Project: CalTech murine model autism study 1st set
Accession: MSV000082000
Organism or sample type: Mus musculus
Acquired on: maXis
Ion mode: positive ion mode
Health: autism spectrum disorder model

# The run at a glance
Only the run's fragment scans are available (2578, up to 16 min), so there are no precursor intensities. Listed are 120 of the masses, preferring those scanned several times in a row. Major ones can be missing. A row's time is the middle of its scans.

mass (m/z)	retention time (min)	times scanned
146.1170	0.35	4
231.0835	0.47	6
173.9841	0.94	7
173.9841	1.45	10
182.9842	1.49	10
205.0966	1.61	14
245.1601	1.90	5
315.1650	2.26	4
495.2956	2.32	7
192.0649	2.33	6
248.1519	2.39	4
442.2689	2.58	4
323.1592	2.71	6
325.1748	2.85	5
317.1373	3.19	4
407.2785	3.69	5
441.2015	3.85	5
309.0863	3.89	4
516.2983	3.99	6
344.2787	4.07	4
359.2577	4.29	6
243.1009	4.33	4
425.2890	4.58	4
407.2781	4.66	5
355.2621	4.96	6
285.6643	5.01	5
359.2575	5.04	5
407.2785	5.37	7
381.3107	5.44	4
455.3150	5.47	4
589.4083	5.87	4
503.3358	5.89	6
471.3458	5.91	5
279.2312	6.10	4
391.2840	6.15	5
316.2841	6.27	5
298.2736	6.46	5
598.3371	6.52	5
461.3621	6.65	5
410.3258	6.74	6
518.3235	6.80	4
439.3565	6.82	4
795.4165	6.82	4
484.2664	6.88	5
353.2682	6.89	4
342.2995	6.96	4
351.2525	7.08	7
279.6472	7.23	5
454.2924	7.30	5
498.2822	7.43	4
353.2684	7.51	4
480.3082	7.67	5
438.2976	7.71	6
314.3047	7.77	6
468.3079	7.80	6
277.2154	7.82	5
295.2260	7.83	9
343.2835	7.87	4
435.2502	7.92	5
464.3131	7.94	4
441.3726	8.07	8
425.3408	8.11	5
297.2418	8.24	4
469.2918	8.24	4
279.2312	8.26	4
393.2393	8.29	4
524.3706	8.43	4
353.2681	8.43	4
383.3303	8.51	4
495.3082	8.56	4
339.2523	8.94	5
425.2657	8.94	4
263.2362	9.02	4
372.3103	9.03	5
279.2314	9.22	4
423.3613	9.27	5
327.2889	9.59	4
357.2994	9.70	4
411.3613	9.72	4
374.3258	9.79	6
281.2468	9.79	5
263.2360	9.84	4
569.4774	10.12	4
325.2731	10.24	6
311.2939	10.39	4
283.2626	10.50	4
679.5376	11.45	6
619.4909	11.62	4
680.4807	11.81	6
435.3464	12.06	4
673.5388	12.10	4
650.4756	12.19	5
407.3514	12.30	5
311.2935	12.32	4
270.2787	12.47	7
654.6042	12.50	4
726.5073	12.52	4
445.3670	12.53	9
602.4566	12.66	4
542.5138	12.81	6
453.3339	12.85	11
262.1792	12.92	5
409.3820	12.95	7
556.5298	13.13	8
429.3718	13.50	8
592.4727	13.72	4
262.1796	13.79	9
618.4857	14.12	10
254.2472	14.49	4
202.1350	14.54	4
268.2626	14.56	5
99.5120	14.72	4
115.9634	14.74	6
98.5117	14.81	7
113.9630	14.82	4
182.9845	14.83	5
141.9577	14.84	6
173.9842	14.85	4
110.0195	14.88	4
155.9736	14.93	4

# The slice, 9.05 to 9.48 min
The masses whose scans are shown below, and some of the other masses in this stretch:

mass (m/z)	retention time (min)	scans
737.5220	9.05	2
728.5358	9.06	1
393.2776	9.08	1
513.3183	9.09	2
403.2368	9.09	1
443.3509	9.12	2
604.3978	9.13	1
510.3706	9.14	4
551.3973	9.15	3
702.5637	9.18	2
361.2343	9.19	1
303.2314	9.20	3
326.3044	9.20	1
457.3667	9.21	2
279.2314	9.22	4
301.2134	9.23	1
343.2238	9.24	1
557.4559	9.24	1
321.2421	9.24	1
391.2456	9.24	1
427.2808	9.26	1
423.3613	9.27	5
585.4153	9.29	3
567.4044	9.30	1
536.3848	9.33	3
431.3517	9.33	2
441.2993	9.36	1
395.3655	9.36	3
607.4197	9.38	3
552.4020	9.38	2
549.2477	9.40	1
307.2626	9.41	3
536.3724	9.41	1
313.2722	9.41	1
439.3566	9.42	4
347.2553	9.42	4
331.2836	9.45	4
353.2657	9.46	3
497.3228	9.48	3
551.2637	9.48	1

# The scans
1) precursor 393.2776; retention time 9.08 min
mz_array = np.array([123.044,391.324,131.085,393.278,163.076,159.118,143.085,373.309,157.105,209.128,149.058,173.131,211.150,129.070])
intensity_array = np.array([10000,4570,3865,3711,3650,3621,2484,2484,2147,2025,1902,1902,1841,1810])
Ion formula probably C27H37O2+.

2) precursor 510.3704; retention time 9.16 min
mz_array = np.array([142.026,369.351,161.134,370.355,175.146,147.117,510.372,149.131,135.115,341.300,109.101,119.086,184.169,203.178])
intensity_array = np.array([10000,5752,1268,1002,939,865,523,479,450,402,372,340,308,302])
[M+H]+ of C29H52NO4P; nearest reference C(CCC(C)C1CCC2C3CC=C4CC(OP(=O)(O)OCCN)CCC4(C)C3CCC12C)C(C)C, or a close isomer.
Peak formulas, by exact mass: 109.101 C8H13+ | 119.086 C9H11+ | 142.026 C2H9NO4P+ | 147.117 C11H15+ | 149.131 C11H17+ | 175.146 C13H19+ | 203.178 C15H23+ | 369.351 C27H45+ | 510.372 precursor

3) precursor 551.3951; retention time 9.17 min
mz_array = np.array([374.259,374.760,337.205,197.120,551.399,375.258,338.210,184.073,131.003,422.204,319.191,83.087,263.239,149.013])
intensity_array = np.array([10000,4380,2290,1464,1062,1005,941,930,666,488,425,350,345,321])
Composition C31H56N2O4P+; not identified further. This ion alone may not settle the call.
Peak formulas, by exact mass: 184.073 C5H15NO4P+ | 551.399 precursor

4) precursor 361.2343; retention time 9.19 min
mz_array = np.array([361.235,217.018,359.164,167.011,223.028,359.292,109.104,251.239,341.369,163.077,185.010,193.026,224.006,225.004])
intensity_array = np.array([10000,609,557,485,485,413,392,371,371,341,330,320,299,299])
Composition C20H34NaO4+; not identified further. This scan alone may not settle the call.

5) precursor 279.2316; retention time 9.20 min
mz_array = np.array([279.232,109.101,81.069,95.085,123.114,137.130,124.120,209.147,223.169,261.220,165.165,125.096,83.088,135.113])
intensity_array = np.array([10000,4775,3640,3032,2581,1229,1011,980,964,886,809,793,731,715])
Composition C18H31O2+; not identified further.
Peak formulas, by exact mass: 81.069 C6H9+ | 95.085 C7H11+ | 109.101 C8H13+ | 125.096 C8H13O+ | 223.169 C14H23O2+ loss of C4H8 | 261.220 C18H29O+ loss of H2O | 279.232 precursor

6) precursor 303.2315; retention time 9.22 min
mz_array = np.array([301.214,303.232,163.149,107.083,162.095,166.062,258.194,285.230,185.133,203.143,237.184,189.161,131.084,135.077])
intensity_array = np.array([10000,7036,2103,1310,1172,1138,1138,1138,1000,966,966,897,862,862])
Composition C20H31O2+; not identified further.

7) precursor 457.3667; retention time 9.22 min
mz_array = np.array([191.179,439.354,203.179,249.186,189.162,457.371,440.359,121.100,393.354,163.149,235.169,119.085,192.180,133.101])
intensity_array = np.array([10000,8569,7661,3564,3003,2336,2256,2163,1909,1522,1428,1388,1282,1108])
[M+H]+ of C30H48O3; a weak lead is Oleanolic acid, CC1(C)CCC2(C(=O)O)CCC3(C)C(=CCC4C5(C)CCC(O)C(C)(C)C5CCC43C)C2C1 or something close to it.
Candidates for C30H48O3 [M+H]+, with the chance of each: 0.20 Oleanolic acid, CC1(C)CCC2(C(=O)O)CCC3(C)C(=CCC4C5(C)CCC(O)C(C)(C)C5CCC43C)C2C1 | 0.12 Ursolic acid, CC1CCC2(C(=O)O)CCC3(C)C(=CCC4C5(C)CCC(O)C(C)(C)C5CCC43C)C2C1C | 0.07 Katonic acid, CC1(C(=O)O)CCC2(C)CCC3(C)C(=CCC4C5(C)CCC(O)C(C)(C)C5CCC43C)C2C1 | 0.05 Ursolic acid (Malol), CC1CC(C(=O)O)C2CCC3(C)C(=CCC4C5(C)CCC(O)C(C)(C)C5CCC43C)C2C1C | 0.05 Oleanolic Acid (Caryophyllin), CC1(C)CC(C(=O)O)C2CCC3(C)C(=CCC4C5(C)CCC(O)C(C)(C)C5CCC43C)C2C1 | 0.51 other
Peak formulas, by exact mass: 119.085 C9H11+ | 121.100 C9H13+ | 133.101 C10H13+ | 189.162 C14H21+ | 191.179 C14H23+ | 203.179 C15H23+ | 235.169 C15H23O2+ | 439.354 C30H47O2+ loss of H2O

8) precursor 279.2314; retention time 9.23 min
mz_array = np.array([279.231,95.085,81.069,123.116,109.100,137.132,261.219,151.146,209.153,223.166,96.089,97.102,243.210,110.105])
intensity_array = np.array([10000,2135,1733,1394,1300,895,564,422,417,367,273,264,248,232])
Composition C18H31O2+; not identified further.
Peak formulas, by exact mass: 81.069 C6H9+ | 95.085 C7H11+ | 109.100 C8H13+ | 123.116 C9H15+ | 137.132 C10H17+ | 209.153 C13H21O2+ loss of C5H10 | 243.210 C18H27+ loss of 2 H2O | 279.231 precursor

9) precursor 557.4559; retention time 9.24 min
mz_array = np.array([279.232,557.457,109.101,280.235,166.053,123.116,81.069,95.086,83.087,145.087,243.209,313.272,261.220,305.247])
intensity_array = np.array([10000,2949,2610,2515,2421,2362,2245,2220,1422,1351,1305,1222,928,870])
Ion formula probably C36H61O4+.
Peak formulas, by exact mass: 81.069 C6H9+ | 95.086 C7H11+ | 109.101 C8H13+ | 123.116 C9H15+ | 243.209 C18H27+ | 261.220 C18H29O+ | 279.232 C18H31O2+ | 313.272 C19H37O3+ | 557.457 precursor

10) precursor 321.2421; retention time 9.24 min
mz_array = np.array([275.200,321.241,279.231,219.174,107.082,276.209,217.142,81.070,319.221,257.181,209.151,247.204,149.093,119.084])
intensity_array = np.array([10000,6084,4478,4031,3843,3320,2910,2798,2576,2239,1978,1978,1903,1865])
Composition C20H33O3+; not identified further.

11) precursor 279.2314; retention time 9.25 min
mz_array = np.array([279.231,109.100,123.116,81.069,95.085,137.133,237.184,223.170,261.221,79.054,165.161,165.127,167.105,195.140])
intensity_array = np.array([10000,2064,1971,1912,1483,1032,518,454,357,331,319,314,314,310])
Likely the lipid FA 18:3 (C18H30O2, [M+H]+).
Peak formulas, by exact mass: 79.054 C6H7+ | 81.069 C6H9+ | 95.085 C7H11+ | 109.100 C8H13+ | 123.116 C9H15+ | 137.133 C10H17+ | 165.127 C11H17O+ | 237.184 C15H25O2+ loss of C3H6 | 261.221 C18H29O+ loss of H2O | 279.231 precursor

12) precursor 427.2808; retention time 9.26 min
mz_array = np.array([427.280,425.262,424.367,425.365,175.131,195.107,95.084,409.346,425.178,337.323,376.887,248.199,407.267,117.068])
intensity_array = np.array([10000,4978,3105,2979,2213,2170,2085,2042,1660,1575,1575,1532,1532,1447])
Unassigned.

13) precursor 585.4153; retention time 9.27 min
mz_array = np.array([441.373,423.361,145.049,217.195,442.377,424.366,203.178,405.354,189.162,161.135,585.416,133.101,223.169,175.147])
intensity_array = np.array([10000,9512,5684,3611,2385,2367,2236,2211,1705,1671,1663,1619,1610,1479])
Ion formula probably C36H57O6+.
Peak formulas, by exact mass: 133.101 C10H13+ | 145.049 C6H9O4+ | 175.147 C13H19+ | 189.162 C14H21+ | 203.178 C15H23+ | 217.195 C16H25+ | 223.169 C14H23O2+ | 423.361 C30H47O+ | 585.416 precursor

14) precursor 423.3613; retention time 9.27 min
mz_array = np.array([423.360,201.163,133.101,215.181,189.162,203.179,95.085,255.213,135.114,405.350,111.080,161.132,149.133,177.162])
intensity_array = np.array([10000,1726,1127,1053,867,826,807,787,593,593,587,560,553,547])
Composition C30H47O+; not identified further.

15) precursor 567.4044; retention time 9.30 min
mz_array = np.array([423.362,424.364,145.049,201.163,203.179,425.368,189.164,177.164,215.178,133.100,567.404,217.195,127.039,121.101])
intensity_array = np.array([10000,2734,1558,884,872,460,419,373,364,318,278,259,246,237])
Ion formula probably C36H55O5+. Likely class: Prenol lipids.
Candidates for C36H56O6 [M+H-H2O]+, with the chance of each: 0.14 CC1=C(O)C(=O)CC(OC2CC(C)(C)CC3C4=CCC5C6(C)CCC(O)C(C)(CO)C6CCC5(C)C4(C)CCC23C)O1 | 0.86 other
Peak formulas, by exact mass: 145.049 C6H9O4+ | 189.164 C14H21+ | 201.163 C15H21+ | 203.179 C15H23+ | 423.362 C30H47O+ | 567.404 precursor

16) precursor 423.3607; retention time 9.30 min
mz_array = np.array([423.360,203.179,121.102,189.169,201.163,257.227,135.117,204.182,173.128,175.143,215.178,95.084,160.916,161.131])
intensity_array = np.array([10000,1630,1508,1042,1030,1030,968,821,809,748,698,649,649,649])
Small ions: 173.128 C8H17N2O2+, 95.084 C7H11+.

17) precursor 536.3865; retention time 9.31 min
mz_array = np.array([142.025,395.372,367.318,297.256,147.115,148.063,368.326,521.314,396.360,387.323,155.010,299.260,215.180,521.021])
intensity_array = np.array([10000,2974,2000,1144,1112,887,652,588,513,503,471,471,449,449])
Ion formula probably C31H55NO4P+. This scan alone may not settle the call.
Peak formulas, by exact mass: 142.025 C2H9NO4P+ | 297.256 C22H33+ | 396.360 C28H46N+

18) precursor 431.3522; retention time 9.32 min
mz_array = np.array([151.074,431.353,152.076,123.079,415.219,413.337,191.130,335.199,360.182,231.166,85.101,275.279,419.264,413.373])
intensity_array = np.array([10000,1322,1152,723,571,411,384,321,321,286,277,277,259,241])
Ion formula probably C28H47O3+. This scan alone may not settle the call.
Peak formulas, by exact mass: 151.074 C9H11O2+ | 431.353 precursor

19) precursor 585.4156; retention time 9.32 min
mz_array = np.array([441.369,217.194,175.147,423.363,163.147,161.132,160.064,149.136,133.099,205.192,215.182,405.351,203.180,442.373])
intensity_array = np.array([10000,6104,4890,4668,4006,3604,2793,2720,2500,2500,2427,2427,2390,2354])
Ion formula probably C36H57O6+. This scan alone may not settle the call.

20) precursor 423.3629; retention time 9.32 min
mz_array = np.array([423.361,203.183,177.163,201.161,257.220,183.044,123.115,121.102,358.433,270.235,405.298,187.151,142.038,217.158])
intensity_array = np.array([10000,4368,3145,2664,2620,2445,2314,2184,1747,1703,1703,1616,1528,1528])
Ion formula probably C30H47O+. This scan alone may not settle the call. Much of the strong signal is not assigned to this ion.

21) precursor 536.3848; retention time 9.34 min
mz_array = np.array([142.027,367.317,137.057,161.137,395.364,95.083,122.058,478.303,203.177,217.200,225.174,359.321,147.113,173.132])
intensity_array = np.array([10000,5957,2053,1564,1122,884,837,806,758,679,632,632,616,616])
Ion formula probably C31H55NO4P+. This scan alone may not settle the call.

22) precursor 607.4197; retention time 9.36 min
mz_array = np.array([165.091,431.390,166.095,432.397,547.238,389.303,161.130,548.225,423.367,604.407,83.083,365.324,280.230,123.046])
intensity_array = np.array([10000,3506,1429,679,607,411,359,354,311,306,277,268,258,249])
Composition C35H59O8+; not identified further. This scan alone may not settle the call.
Peak formulas, by exact mass: 165.091 C10H13O2+ | 389.303 C25H41O3+

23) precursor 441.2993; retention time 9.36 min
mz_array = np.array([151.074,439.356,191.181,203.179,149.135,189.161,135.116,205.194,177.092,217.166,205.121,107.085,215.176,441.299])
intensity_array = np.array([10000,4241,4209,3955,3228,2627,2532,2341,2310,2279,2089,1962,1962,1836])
Ion formula probably C28H41O4+.

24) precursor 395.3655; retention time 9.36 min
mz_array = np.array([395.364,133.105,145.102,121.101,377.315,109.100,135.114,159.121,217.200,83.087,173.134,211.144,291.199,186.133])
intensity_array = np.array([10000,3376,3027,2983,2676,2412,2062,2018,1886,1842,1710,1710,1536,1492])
Ion formula probably C29H47+. This scan alone may not settle the call. Much of the strong signal is not assigned to this ion.

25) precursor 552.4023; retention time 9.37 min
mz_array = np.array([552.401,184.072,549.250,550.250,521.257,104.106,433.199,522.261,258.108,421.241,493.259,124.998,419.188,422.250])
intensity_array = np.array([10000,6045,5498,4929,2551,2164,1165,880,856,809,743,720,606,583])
lysophosphatidylcholine; LPC 20:0; C28H58NO7P; [M+H]+.
Peak formulas, by exact mass: 104.106 C5H14NO+ | 184.072 C5H15NO4P+ | 552.401 precursor

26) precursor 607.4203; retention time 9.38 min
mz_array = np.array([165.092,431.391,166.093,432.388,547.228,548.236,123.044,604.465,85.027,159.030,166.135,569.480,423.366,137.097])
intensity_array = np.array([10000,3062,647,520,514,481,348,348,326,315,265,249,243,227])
Composition C35H59O8+; not identified further. This scan alone may not settle the call.

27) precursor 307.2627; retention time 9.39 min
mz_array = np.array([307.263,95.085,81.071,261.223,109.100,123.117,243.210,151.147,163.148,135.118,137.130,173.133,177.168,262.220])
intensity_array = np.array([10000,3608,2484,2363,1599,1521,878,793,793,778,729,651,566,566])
Composition C20H35O2+; not identified further. This scan alone may not settle the call.

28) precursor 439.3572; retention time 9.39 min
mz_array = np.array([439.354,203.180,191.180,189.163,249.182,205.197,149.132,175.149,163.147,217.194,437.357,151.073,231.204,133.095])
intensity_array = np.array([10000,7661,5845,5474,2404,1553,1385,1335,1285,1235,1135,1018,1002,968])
Composition C30H47O2+; not identified further. This scan alone may not settle the call.

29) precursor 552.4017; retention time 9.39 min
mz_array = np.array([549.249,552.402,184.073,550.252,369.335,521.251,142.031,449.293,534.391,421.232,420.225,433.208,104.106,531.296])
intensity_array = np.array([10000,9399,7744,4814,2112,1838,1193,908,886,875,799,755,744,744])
[M+H]+ of LPC 20:0, C28H58NO7P (rule-based lipid annotation).
Peak formulas, by exact mass: 104.106 C5H14NO+ | 184.073 C5H15NO4P+ | 369.335 C23H45O3+ | 534.391 C28H57NO6P+ loss of H2O | 552.402 precursor

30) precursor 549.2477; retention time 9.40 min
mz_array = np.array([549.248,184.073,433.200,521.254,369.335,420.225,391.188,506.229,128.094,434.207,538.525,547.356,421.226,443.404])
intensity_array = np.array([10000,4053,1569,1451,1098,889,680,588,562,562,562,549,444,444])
Not annotated.

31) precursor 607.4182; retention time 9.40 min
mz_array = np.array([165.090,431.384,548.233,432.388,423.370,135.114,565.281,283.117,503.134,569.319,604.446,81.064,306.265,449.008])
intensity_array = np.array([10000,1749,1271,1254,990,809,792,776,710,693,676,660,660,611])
Composition C35H59O8+; not identified further. Likely class: Prenol lipids.
Peak formulas, by exact mass: 165.090 C10H13O2+ | 283.117 C14H19O6+

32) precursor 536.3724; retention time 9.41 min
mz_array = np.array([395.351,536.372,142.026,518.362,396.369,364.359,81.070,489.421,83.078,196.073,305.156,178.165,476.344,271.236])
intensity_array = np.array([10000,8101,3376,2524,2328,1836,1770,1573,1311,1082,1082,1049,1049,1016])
LPE 22:1, C27H54NO7P, [M+H]+; lysophosphatidylethanolamine by its class-specific fragments.
Peak formulas, by exact mass: 81.070 C6H9+ | 142.026 C2H9NO4P+ | 196.073 C6H15NO4P+ | 395.351 C25H47O3+ | 536.372 precursor

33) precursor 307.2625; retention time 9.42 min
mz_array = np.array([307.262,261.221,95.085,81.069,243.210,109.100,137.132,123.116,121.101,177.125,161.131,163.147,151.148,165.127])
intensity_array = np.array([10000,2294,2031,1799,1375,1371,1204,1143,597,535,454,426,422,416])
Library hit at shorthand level: FA 18:3 ethyl ester | C20H34O2 | [M+H]+. Double-bond position and branching are not determined.
Peak formulas, by exact mass: 81.069 C6H9+ | 95.085 C7H11+ | 109.100 C8H13+ | 121.101 C9H13+ | 123.116 C9H15+ | 137.132 C10H17+ | 151.148 C11H19+ | 161.131 C12H17+ | 163.147 C12H19+ | 165.127 C11H17O+ | 243.210 C18H27+ | 261.221 C18H29O+ loss of C2H6O | 307.262 precursor

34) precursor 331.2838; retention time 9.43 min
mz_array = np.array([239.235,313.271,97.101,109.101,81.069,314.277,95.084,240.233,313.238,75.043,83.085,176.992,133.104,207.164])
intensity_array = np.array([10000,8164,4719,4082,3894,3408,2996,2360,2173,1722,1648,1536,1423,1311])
Composition C19H39O4+; not identified further.
Peak formulas, by exact mass: 75.043 C3H7O2+ | 81.069 C6H9+ | 83.085 C6H11+ | 95.084 C7H11+ | 97.101 C7H13+ | 109.101 C8H13+ | 239.235 C16H31O+ loss of C3H8O3 | 313.271 C19H37O3+ loss of H2O

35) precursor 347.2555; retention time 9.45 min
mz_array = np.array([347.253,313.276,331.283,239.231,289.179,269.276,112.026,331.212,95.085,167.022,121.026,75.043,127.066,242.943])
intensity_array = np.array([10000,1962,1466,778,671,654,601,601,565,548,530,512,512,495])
Small ions: 95.085 C7H11+, 75.043 C3H7O2+.

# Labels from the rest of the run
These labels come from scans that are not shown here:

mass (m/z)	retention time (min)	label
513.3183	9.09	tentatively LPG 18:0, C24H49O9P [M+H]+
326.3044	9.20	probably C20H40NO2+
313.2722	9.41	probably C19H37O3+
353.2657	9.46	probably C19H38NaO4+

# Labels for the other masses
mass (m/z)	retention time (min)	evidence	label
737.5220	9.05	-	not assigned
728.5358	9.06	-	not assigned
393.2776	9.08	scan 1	tentatively C27H37O2+
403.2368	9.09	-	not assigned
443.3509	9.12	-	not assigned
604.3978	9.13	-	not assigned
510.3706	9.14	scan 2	tentatively CC(C)CCCC(C)C1CCC2C3CC=C4CC(OP(=O)(O)OCCN)CCC4(C)C3CCC12C or an isomer, C29H52NO4P [M+H]+
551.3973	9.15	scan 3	probably C31H56N2O4P+
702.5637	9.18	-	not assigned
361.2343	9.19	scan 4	probably C20H34NaO4+
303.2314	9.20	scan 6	probably C20H31O2+
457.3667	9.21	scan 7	tentatively Oleanolic acid or an isomer, C30H48O3 [M+H]+
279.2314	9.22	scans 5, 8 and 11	likely FA 18:3, C18H30O2 [M+H]+
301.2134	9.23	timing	probably [M+Na]+ of the molecule that gives 279.2314 (likely FA 18:3)
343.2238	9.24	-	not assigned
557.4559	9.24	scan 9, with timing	probably [2M+H]+ of the molecule that gives 279.2314 (likely FA 18:3)
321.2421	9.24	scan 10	probably C20H33O3+
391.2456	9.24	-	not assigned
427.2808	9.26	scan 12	not assigned
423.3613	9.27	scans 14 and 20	probably C30H47O+
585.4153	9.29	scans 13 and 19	tentatively C36H57O6+
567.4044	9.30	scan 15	tentatively C36H55O5+
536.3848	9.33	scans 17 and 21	tentatively C31H55NO4P+
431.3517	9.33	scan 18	tentatively C28H47O3+
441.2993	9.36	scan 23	tentatively C28H41O4+
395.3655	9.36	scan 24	tentatively C29H47+ (the spectrum may be mixed)
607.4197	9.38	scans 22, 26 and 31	probably C35H59O8+
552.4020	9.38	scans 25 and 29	LPC 20:0, C28H58NO7P [M+H]+
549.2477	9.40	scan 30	not assigned
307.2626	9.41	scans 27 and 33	putatively FA 18:3 ethyl ester, C20H34O2 [M+H]+
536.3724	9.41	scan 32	LPE 22:1, C27H54NO7P [M+H]+
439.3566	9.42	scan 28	probably C30H47O2+
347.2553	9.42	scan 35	not assigned
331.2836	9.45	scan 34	C19H39O4+
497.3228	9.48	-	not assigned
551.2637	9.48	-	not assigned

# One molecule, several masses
- At 9.22 min, 3 masses probably come from one molecule, likely FA 18:3 (C18H30O2): 279.2314 [M+H]+, 301.2134 [M+Na]+ and 557.4559 [2M+H]+.